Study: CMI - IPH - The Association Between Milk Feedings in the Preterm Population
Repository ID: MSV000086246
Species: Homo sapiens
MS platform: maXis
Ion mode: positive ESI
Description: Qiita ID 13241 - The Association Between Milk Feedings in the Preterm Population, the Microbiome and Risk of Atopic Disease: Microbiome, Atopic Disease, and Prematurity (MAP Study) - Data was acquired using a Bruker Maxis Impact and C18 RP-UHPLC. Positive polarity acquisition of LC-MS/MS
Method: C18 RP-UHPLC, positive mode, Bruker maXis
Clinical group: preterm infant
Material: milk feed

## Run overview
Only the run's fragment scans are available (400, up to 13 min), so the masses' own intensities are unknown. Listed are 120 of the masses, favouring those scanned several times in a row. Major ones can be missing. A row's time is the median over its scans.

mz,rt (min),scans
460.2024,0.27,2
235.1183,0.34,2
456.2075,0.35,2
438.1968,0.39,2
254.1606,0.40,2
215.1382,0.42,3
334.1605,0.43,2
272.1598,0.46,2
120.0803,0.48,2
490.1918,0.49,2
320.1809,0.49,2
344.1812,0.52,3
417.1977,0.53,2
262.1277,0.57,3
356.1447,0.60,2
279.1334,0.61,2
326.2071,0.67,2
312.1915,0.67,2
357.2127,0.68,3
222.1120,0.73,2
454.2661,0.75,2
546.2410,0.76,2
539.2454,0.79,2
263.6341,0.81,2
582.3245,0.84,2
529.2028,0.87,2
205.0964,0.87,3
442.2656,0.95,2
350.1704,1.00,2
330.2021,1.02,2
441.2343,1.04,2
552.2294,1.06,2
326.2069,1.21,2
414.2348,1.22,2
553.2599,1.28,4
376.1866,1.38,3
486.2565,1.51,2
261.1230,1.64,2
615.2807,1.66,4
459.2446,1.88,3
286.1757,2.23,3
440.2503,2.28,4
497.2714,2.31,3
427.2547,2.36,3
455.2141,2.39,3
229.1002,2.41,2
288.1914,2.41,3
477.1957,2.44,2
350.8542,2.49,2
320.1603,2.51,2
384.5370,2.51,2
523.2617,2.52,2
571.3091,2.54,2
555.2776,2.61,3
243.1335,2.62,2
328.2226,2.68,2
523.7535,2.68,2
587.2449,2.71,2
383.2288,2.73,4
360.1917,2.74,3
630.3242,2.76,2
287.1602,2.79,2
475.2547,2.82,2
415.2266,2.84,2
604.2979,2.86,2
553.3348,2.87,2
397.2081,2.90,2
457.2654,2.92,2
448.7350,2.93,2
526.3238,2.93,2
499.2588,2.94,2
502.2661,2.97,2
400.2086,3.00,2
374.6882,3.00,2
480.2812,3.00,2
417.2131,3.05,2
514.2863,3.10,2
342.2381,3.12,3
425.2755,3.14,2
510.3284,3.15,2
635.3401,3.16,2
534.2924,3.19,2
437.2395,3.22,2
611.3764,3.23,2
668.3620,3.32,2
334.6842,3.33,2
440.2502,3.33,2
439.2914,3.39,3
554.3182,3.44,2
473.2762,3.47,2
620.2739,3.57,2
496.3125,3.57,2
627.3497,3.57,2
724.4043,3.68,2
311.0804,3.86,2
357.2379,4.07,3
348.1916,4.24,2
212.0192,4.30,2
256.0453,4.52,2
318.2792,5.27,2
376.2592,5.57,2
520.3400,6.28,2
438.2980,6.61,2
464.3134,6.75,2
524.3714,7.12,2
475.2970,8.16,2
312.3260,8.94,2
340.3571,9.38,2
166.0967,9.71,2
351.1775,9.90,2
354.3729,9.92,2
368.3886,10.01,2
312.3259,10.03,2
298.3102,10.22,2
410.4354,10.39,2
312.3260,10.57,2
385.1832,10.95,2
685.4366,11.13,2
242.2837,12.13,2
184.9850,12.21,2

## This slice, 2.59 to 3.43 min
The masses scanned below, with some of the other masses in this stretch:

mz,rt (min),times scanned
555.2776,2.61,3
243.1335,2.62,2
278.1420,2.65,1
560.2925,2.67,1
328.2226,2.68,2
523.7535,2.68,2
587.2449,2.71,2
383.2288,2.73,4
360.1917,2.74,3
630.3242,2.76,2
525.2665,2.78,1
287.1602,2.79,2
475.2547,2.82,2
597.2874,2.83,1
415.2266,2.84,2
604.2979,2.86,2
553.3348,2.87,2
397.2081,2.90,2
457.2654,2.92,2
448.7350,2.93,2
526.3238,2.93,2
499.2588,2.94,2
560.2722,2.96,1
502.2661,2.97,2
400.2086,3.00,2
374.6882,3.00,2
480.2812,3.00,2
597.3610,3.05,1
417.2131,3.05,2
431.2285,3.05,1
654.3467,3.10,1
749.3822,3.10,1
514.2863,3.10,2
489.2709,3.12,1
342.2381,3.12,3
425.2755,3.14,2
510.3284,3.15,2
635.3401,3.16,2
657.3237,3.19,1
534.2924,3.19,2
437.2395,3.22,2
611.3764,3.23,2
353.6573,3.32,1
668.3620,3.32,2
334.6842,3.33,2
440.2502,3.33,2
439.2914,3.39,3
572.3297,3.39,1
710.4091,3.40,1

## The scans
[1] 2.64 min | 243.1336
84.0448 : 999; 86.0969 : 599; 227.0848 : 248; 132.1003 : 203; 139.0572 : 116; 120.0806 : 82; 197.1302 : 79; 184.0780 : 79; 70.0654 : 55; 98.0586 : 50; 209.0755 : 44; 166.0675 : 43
Ion formula C11H19N2O4+; adduct and structure open. (p = 0.98). Likely class: Carboxylic acids and derivatives. A better scan would help confirm this.
Assigned peaks: m/z 132.1003 C6H14NO2+ | m/z 120.0806 C8H10N+ | m/z 98.0586 C5H8NO+ | m/z 86.0969 C5H12N+ | m/z 84.0448 C4H6NO+ | m/z 70.0654 C4H8N+

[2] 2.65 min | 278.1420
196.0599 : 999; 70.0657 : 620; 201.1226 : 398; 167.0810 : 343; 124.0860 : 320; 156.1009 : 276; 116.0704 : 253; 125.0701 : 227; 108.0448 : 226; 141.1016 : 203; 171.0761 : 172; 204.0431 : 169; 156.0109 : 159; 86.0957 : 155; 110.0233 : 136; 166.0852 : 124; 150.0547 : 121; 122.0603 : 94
Low-mass fragments fit 116.0704 C5H10NO2+, 86.0957 C5H12N+, 70.0657 C4H8N+. No formula scored well. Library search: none.

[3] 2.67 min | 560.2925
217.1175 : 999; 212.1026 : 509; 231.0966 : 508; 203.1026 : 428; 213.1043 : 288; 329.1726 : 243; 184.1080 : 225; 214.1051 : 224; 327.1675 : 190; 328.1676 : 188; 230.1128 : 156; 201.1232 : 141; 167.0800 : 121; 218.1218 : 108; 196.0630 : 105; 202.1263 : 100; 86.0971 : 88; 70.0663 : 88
Ion C24H42N5O10+, likely [M+H]+ of C24H41N5O10; structure open. A better scan would help confirm this. (p = 0.81).
Assigned peaks: m/z 231.0966 C9H15N2O5+ | m/z 230.1128 C9H16N3O4+ | m/z 217.1175 C9H17N2O4+ | m/z 214.1051 C8H14N4O3+• | m/z 212.1026 C9H14N3O3+ | m/z 203.1026 C8H15N2O4+ | m/z 201.1232 C9H17N2O3+ | m/z 196.0630 C12H8N2O+• | m/z 184.1080 C8H14N3O2+ | m/z 86.0971 C5H12N+

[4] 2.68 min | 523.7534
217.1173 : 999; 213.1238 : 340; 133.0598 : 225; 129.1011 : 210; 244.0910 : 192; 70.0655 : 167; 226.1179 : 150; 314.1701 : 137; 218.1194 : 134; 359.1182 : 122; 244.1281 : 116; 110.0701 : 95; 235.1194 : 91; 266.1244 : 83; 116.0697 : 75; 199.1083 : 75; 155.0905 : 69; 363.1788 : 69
Low-mass fragments fit 116.0697 C5H10NO2+, 70.0655 C4H8N+. No formula scored well. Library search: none.

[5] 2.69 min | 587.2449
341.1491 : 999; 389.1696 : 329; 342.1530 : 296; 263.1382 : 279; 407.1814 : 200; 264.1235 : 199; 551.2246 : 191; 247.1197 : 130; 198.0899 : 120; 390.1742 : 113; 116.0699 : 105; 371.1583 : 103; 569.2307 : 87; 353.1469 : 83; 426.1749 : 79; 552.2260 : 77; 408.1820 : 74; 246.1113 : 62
Tentative composition C26H39N2O13+. (p = 0.61).
Assigned peaks: m/z 569.2307 C26H37N2O12+ (loss of H2O) | m/z 551.2246 C26H35N2O11+ (loss of 2 H2O) | m/z 426.1749 C20H28NO9+ | m/z 407.1814 C20H27N2O7+ | m/z 389.1696 C20H25N2O6+ | m/z 371.1583 C17H25NO8+• | m/z 264.1235 C14H18NO4+ | m/z 263.1382 C14H19N2O3+ | m/z 247.1197 C14H17NO3+• | m/z 246.1113 C14H16NO3+ | m/z 198.0899 C13H12NO+ | m/z 116.0699 C5H10NO2+

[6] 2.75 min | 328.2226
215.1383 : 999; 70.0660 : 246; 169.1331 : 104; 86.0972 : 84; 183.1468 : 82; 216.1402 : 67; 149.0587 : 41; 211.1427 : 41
Ion C16H30N3O4+, likely [M+H]+ of C16H29N3O4; structure open. (p = 0.98).
Possible structures for C16H29N3O4 [M+H]+ (probability): Ile-Pro-Val, CCC(C)C(N)C(=O)N1CCCC1C(=O)NC(C(=O)O)C(C)C, p=0.28 | Leu-Pro-Val, CC(C)CC(N)C(=O)N1CCCC1C(=O)NC(C(=O)O)C(C)C, p=0.10 | CCC(C)C(NC(=O)C1CCCN1C(=O)C(N)C(C)C)C(=O)O, p=0.03 | none of these, p=0.59
Assigned peaks: m/z 215.1383 C10H19N2O3+ | m/z 211.1427 C11H19N2O2+ | m/z 169.1331 C9H17N2O+ | m/z 149.0587 C9H9O2+ | m/z 86.0972 C5H12N+ | m/z 70.0660 C4H8N+

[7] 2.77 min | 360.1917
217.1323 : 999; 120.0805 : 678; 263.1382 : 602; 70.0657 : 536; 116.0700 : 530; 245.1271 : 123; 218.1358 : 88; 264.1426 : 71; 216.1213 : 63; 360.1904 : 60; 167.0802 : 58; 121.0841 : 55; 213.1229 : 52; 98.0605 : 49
[M+H]+ of C19H25N3O4; a weak lead is Pro-Phe-Pro, O=C(NC(Cc1ccccc1)C(=O)N1CCCC1C(=O)O)C1CCCN1 or something close to it. (p = 0.56). Likely class: Polypeptides.
Assigned peaks: m/z 360.1904 C19H26N3O4+ (precursor) | m/z 263.1382 C14H19N2O3+ (loss of C5H7NO) | m/z 245.1271 C14H17N2O2+ | m/z 217.1323 C13H17N2O+ | m/z 216.1213 C10H18NO4+ | m/z 213.1229 C10H17N2O3+ | m/z 167.0802 C8H11N2O2+ | m/z 120.0805 C8H10N+ | m/z 116.0700 C5H10NO2+ | m/z 98.0605 C5H8NO+ | m/z 70.0657 C4H8N+

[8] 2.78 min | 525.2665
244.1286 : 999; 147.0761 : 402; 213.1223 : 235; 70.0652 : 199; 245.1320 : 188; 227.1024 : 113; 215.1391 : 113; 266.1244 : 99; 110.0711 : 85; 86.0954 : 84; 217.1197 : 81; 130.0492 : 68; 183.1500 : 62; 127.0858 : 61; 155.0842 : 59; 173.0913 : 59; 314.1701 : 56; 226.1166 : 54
Tentative composition C23H37N6O8+. (p = 0.53).
Assigned peaks: m/z 314.1701 C14H24N3O5+ | m/z 244.1286 C10H18N3O4+ | m/z 217.1197 C10H13N6+ | m/z 215.1391 C10H19N2O3+ | m/z 213.1223 C10H17N2O3+ | m/z 183.1500 C10H19N2O+ | m/z 173.0913 C7H13N2O3+ | m/z 155.0842 C12H11+ | m/z 147.0761 C5H11N2O3+ | m/z 130.0492 C5H8NO3+ | m/z 127.0858 C6H11N2O+ | m/z 110.0711 C5H8N3+ | m/z 86.0954 C5H12N+ | m/z 70.0652 C4H8N+

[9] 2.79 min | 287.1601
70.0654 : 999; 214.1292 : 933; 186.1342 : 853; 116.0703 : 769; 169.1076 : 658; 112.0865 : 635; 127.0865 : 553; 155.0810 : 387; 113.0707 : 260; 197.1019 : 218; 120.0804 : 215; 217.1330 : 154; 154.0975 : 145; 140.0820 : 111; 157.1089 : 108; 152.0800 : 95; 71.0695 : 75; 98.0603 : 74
Low-mass fragments fit 120.0804 C8H10N+, 116.0703 C5H10NO2+, 113.0707 C5H9N2O+, 70.0654 C4H8N+. No formula scored well. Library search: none.

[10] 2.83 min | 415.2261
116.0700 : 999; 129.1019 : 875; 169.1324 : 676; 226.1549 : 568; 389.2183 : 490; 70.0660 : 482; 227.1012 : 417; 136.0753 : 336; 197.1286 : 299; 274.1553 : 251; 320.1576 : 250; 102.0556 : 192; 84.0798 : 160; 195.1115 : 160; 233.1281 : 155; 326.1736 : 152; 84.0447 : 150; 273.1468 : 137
Low-mass fragments fit 116.0700 C5H10NO2+, 102.0556 C4H8NO2+, 84.0798 C5H10N+, 84.0447 C4H6NO+, 70.0660 C4H8N+. No formula scored well. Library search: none.

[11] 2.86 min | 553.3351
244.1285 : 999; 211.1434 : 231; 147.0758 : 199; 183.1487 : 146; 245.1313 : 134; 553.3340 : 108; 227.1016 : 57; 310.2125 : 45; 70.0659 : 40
[M+H]+ of C26H44N6O7; a weak lead is CC(C)CC(N)C(=O)N1CCCC1C(=O)NC(C(=O)N1CCCC1C(=O)NC(CCC(N)=O)C(=O)O)C(C)C or something close to it. (p = 0.54).
Assigned peaks: m/z 553.3340 C26H45N6O7+ (precursor) | m/z 310.2125 C16H28N3O3+ | m/z 244.1285 C10H18N3O4+ | m/z 211.1434 C11H19N2O2+ | m/z 183.1487 C10H19N2O+ | m/z 147.0758 C5H11N2O3+ | m/z 70.0659 C4H8N+

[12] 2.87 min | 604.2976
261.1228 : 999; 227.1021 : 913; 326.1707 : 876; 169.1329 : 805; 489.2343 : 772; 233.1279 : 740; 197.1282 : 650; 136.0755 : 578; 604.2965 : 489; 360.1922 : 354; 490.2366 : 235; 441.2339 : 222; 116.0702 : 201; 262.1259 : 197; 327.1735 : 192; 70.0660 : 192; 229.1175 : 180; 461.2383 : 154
Likely beta-casochemotide-1, CC(C)C(NC(=O)C1CCCN1C(=O)C(N)Cc1ccc(O)cc1)C(=O)NC(CCC(=O)O)C(=O)N1CCCC1C(=O)O or a close isomer (C29H41N5O9, [M+H]+). (p = 0.74). Likely class: Polypeptides.
Assigned peaks: m/z 604.2965 C29H42N5O9+ (precursor) | m/z 489.2343 C24H33N4O7+ | m/z 461.2383 C23H33N4O6+ | m/z 326.1707 C15H24N3O5+ | m/z 261.1228 C14H17N2O3+ | m/z 233.1279 C13H17N2O2+ | m/z 229.1175 C10H17N2O4+ | m/z 227.1021 C10H15N2O4+ | m/z 197.1282 C10H17N2O2+ | m/z 169.1329 C9H17N2O+ | m/z 136.0755 C8H10NO+ | m/z 116.0702 C5H10NO2+ | m/z 70.0660 C4H8N+

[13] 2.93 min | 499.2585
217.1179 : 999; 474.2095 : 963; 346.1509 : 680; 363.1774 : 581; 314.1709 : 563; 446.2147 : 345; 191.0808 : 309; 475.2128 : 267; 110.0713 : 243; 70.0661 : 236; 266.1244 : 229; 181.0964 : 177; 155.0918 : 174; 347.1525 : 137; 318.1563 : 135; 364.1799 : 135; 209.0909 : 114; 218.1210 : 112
Low-mass fragments fit 70.0661 C4H8N+. No formula scored well. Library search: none.

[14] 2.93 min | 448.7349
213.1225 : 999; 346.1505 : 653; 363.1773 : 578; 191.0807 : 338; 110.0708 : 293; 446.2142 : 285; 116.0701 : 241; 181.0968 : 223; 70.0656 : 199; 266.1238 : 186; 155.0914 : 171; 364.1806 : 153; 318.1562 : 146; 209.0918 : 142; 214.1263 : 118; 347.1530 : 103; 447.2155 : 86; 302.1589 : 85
Low-mass fragments fit 116.0701 C5H10NO2+, 70.0656 C4H8N+. No formula scored well. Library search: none.

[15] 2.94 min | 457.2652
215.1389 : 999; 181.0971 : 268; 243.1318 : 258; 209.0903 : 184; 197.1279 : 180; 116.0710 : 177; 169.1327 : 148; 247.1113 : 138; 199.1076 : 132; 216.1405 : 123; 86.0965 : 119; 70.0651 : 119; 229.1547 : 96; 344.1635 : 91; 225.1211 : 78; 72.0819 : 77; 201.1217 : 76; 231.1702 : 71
Ion C21H37N4O7+, likely [M+H]+ of C21H36N4O7; structure open. (p = 0.94).
Assigned peaks: m/z 247.1113 C18H15O+ | m/z 243.1318 C11H19N2O4+ | m/z 231.1702 C11H23N2O3+ | m/z 229.1547 C11H21N2O3+ | m/z 225.1211 C11H17N2O3+ | m/z 215.1389 C10H19N2O3+ | m/z 209.0903 C10H13N2O3+ | m/z 201.1217 C9H17N2O3+ | m/z 199.1076 C9H15N2O3+ | m/z 197.1279 C10H17N2O2+ | m/z 181.0971 C9H13N2O2+ | m/z 169.1327 C9H17N2O+ | m/z 116.0710 C5H10NO2+ | m/z 86.0965 C5H12N+ | m/z 70.0651 C4H8N+

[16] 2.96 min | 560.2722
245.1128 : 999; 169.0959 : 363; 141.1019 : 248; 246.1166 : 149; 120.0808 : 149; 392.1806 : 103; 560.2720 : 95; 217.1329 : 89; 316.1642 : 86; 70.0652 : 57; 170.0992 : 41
Likely CC(N)C(=O)N1CCCC1C(=O)NC(Cc1ccccc1)C(=O)N1CCCC1C(=O)NC(CCC(=O)O)C(=O)O or a close isomer (C27H37N5O8, [M+H]+). (p = 0.78). Likely class: Polypeptides.
Assigned peaks: m/z 560.2720 C27H38N5O8+ (precursor) | m/z 392.1806 C19H26N3O6+ | m/z 316.1642 C17H22N3O3+ | m/z 245.1128 C10H17N2O5+ | m/z 217.1329 C13H17N2O+ | m/z 169.0959 C8H13N2O2+ | m/z 141.1019 C7H13N2O+ | m/z 120.0808 C8H10N+ | m/z 70.0652 C4H8N+

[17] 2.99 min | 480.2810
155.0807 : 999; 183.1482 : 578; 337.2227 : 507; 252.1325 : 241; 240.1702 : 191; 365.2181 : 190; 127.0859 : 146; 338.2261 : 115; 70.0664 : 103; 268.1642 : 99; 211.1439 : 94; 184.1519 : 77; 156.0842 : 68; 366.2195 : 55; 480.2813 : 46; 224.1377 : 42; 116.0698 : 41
[M+H]+ of C23H37N5O6; a weak lead is CCC(C)C(NC(=O)C1CCCN1C(=O)CNC(=O)C1CCCN1)C(=O)N1CCCC1C(=O)O or something close to it. (p = 0.56). Likely class: Polypeptides.
Assigned peaks: m/z 480.2813 C23H38N5O6+ (precursor) | m/z 365.2181 C18H29N4O4+ | m/z 337.2227 C17H29N4O3+ | m/z 268.1642 C13H22N3O3+ | m/z 252.1325 C12H18N3O3+ | m/z 240.1702 C12H22N3O2+ | m/z 224.1377 C11H18N3O2+ | m/z 211.1439 C11H19N2O2+ | m/z 183.1482 C10H19N2O+ | m/z 155.0807 C7H11N2O2+ | m/z 127.0859 C6H11N2O+ | m/z 116.0698 C5H10NO2+

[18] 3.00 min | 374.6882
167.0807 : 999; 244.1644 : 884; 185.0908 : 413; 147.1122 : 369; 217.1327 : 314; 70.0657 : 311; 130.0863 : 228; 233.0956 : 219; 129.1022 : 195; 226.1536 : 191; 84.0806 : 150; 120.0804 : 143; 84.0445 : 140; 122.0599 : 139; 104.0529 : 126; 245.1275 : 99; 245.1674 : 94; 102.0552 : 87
Low-mass fragments fit 120.0804 C8H10N+, 102.0552 C4H8NO2+, 84.0806 C5H10N+, 84.0445 C4H6NO+, 70.0657 C4H8N+. No formula scored well. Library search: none.

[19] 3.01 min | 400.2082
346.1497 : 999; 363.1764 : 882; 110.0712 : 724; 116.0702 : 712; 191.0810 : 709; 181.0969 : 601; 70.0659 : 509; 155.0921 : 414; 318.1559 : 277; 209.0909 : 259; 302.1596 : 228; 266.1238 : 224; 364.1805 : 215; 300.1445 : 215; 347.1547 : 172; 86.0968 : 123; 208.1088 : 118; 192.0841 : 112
Low-mass fragments fit 116.0702 C5H10NO2+, 86.0968 C5H12N+, 70.0659 C4H8N+. No formula scored well. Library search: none.

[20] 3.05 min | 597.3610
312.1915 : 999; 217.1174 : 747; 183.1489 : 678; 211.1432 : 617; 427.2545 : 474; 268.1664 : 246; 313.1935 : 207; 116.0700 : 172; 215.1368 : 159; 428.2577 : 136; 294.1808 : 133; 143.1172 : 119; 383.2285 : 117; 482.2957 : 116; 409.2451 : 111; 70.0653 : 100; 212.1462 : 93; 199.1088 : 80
Ion C28H49N6O8+, likely [M+H]+ of C28H48N6O8; structure open. (p = 0.99). Likely class: Polypeptides.
Assigned peaks: m/z 482.2957 C23H40N5O6+ | m/z 427.2545 C20H35N4O6+ | m/z 383.2285 C18H31N4O5+ | m/z 312.1915 C15H26N3O4+ | m/z 294.1808 C15H24N3O3+ | m/z 211.1432 C11H19N2O2+ | m/z 183.1489 C10H19N2O+ | m/z 143.1172 C7H15N2O+ | m/z 116.0700 C5H10NO2+ | m/z 70.0653 C4H8N+

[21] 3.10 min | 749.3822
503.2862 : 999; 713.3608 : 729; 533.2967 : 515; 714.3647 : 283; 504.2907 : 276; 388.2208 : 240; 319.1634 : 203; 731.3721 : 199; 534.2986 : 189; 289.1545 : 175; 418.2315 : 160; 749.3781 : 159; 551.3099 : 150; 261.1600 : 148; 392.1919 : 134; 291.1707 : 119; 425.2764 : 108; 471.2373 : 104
Neutral losses: H2O to 731.3721, 2 H2O to 713.3608, C12H20O10 to 425.2764. No formula scored well. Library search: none.

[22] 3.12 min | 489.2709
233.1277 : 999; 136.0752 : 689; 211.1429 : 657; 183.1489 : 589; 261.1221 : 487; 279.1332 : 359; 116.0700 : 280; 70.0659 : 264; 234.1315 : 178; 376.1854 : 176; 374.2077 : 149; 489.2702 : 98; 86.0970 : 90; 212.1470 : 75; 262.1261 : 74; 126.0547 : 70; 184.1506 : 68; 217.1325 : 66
[M+H]+ of C25H36N4O6; a weak lead is CC(C)CC(N)C(=O)N1CCCC1C(=O)NC(Cc1ccc(O)cc1)C(=O)N1CCCC1C(=O)O or something close to it. (p = 0.53). Likely class: Polypeptides.
Possible structures for C25H36N4O6 [M+H]+ (probability): CC(C)CC(N)C(=O)N1CCCC1C(=O)NC(Cc1ccc(O)cc1)C(=O)N1CCCC1C(=O)O, p=0.34 | CCC(C)C(N)C(=O)N1CCCC1C(=O)NC(Cc1ccc(O)cc1)C(=O)N1CCCC1C(=O)O (in silico), p=0.06 | none of these, p=0.60
Assigned peaks: m/z 489.2702 C25H37N4O6+ (precursor) | m/z 376.1854 C19H26N3O5+ | m/z 374.2077 C20H28N3O4+ | m/z 279.1332 C14H19N2O4+ | m/z 261.1221 C14H17N2O3+ | m/z 233.1277 C13H17N2O2+ | m/z 217.1325 C13H17N2O+ | m/z 211.1429 C11H19N2O2+ | m/z 183.1489 C10H19N2O+ | m/z 136.0752 C8H10NO+ | m/z 126.0547 C6H8NO2+ | m/z 116.0700 C5H10NO2+ | m/z 86.0970 C5H12N+ | m/z 70.0659 C4H8N+

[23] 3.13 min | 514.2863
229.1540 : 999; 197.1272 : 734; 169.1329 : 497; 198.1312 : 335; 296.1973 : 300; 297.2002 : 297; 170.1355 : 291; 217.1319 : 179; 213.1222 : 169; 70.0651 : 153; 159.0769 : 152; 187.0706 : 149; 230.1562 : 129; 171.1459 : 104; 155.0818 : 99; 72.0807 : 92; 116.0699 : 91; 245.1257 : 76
Ion C23H40N5O8+, likely [M+H]+ of C23H39N5O8; structure open. A better scan would help confirm this. (p = 0.90).
Assigned peaks: m/z 297.2002 C12H29N2O6+ | m/z 296.1973 C15H26N3O3+ | m/z 229.1540 C11H21N2O3+ | m/z 217.1319 C13H17N2O+ | m/z 213.1222 C10H17N2O3+ | m/z 197.1272 C10H17N2O2+ | m/z 187.0706 C7H11N2O4+ | m/z 169.1329 C9H17N2O+ | m/z 159.0769 C6H11N2O3+ | m/z 155.0818 C7H11N2O2+ | m/z 116.0699 C5H10NO2+ | m/z 72.0807 C4H10N+ | m/z 70.0651 C4H8N+

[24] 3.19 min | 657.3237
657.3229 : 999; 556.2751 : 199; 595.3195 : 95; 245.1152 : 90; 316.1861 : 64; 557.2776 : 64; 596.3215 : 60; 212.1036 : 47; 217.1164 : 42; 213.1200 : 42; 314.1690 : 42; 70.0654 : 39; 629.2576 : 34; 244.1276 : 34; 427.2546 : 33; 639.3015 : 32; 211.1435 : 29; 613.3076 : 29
Ion C30H46N6NaO9+, likely [M+Na]+ of C30H46N6O9; structure open. Another ion of the same compound would help confirm this. (p = 0.81).
Assigned peaks: m/z 657.3229 C30H46N6NaO9+ (precursor) | m/z 613.3076 C29H44N5NaO8+• | m/z 595.3195 C29H44N6NaO6+ (loss of CH2O3) | m/z 70.0654 C4H8N+

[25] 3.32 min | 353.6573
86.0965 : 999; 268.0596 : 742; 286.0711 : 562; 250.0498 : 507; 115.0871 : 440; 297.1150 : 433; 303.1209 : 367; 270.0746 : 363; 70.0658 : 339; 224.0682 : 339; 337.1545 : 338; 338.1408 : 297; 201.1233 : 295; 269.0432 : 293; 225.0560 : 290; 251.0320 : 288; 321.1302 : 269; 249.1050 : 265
Low-mass fragments fit 115.0871 C5H11N2O+, 86.0965 C5H12N+, 70.0658 C4H8N+. No formula scored well. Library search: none.

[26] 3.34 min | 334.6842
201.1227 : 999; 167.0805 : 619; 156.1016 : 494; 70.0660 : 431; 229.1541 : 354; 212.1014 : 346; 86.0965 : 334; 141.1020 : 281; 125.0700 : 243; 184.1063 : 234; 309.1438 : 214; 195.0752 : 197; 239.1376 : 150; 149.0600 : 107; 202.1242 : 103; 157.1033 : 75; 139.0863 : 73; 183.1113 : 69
Low-mass fragments fit 86.0965 C5H12N+, 70.0660 C4H8N+. No formula scored well. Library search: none.

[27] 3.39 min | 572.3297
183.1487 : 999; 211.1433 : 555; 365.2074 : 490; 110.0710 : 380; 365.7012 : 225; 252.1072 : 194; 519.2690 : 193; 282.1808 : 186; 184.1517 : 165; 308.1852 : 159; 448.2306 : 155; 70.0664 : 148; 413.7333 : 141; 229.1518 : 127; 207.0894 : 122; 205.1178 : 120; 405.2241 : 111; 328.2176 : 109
Tentative composition C26H46N5O9+. Another ion of the same compound would help confirm this. (p = 0.68).
Assigned peaks: m/z 328.2176 C11H30N5O6+ | m/z 282.1808 C14H24N3O3+ | m/z 211.1433 C11H19N2O2+ | m/z 207.0894 C11H13NO3+• | m/z 205.1178 C8H17N2O4+ | m/z 183.1487 C10H19N2O+ | m/z 110.0710 C5H8N3+

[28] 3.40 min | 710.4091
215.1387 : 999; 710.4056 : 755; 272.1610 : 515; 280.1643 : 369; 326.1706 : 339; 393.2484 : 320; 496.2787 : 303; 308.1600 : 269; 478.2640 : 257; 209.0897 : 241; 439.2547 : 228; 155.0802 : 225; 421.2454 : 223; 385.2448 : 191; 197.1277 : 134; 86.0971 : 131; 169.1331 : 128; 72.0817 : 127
[M+H]+ of C33H55N7O10; a weak lead is CC(C)CC(NC(=O)C(NC(=O)C1CCCN1C(=O)C(N)CCC(=O)O)C(C)C)C(=O)NCC(=O)N1CCCC1C(=O)NC(C(=O)O)C(C)C or something close to it. (p = 0.66). Likely class: Polypeptides.
Assigned peaks: m/z 710.4056 C33H56N7O10+ (precursor) | m/z 496.2787 C23H38N5O7+ | m/z 421.2454 C21H33N4O5+ | m/z 280.1643 C14H22N3O3+ | m/z 215.1387 C10H19N2O3+ | m/z 197.1277 C10H17N2O2+ | m/z 169.1331 C9H17N2O+ | m/z 155.0802 C7H11N2O2+ | m/z 86.0971 C5H12N+ | m/z 72.0817 C4H10N+

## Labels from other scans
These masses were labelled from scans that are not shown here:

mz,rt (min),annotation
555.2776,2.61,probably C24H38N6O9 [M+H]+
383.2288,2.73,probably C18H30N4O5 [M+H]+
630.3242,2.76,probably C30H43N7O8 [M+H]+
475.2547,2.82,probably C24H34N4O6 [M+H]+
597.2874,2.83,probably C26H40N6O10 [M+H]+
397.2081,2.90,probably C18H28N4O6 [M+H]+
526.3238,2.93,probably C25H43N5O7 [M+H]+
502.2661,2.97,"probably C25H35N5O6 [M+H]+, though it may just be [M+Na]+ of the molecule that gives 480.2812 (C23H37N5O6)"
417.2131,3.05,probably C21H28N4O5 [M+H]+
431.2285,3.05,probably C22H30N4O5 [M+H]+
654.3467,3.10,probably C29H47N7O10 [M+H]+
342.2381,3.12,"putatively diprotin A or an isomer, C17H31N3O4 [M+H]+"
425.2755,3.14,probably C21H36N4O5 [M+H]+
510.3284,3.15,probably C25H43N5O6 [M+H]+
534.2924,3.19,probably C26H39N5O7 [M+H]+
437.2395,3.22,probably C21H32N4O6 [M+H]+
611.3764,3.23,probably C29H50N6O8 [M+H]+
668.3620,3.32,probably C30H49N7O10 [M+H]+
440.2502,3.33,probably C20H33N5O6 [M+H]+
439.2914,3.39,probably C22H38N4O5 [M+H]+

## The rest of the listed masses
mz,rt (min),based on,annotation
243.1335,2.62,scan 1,probably C11H19N2O4+
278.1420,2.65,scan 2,unknown
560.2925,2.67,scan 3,probably C24H41N5O10 [M+H]+
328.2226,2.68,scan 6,probably C16H29N3O4 [M+H]+
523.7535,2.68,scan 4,unknown
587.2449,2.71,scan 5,tentatively C26H39N2O13+
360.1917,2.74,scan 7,"tentatively Pro-Phe-Pro or an isomer, C19H25N3O4 [M+H]+"
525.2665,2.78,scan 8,tentatively C23H37N6O8+
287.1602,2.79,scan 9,unknown
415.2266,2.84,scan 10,unknown
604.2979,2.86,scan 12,"likely beta-casochemotide-1 or an isomer, C29H41N5O9 [M+H]+"
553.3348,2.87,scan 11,"tentatively CC(C)CC(N)C(=O)N1CCCC1C(=O)NC(C(=O)N1CCCC1C(=O)NC(CCC(N)=O)C(=O)O)C(C)C or an isomer, C26H44N6O7 [M+H]+"
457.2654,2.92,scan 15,probably C21H36N4O7 [M+H]+
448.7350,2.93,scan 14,unknown
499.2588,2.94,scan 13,unknown
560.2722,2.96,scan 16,"likely CC(N)C(=O)N1CCCC1C(=O)NC(Cc1ccccc1)C(=O)N1CCCC1C(=O)NC(CCC(=O)O)C(=O)O or an isomer, C27H37N5O8 [M+H]+"
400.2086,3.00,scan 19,unknown
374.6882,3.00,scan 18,unknown
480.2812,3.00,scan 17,"tentatively CCC(C)C(NC(=O)C1CCCN1C(=O)CNC(=O)C1CCCN1)C(=O)N1CCCC1C(=O)O or an isomer, C23H37N5O6 [M+H]+"
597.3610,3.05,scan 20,probably C28H48N6O8 [M+H]+
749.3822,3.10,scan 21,unknown
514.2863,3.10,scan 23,probably C23H39N5O8 [M+H]+
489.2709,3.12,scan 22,"tentatively CC(C)CC(N)C(=O)N1CCCC1C(=O)NC(Cc1ccc(O)cc1)C(=O)N1CCCC1C(=O)O or an isomer, C25H36N4O6 [M+H]+"
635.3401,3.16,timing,probably [M+H]+ of the molecule that gives 657.3237 (C30H46N6O9)
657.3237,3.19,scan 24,probably C30H46N6O9 [M+Na]+
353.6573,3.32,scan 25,unknown
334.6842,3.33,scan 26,unknown
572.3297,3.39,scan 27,tentatively C26H46N5O9+
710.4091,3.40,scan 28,"tentatively CC(C)CC(NC(=O)C(NC(=O)C1CCCN1C(=O)C(N)CCC(=O)O)C(C)C)C(=O)NCC(=O)N1CCCC1C(=O)NC(C(=O)O)C(C)C or an isomer, C33H55N7O10 [M+H]+"

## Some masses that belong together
- At 3.19 min, 2 masses probably come from one molecule, C30H46N6O9: 657.3237 [M+Na]+ and 635.3401 [M+H]+.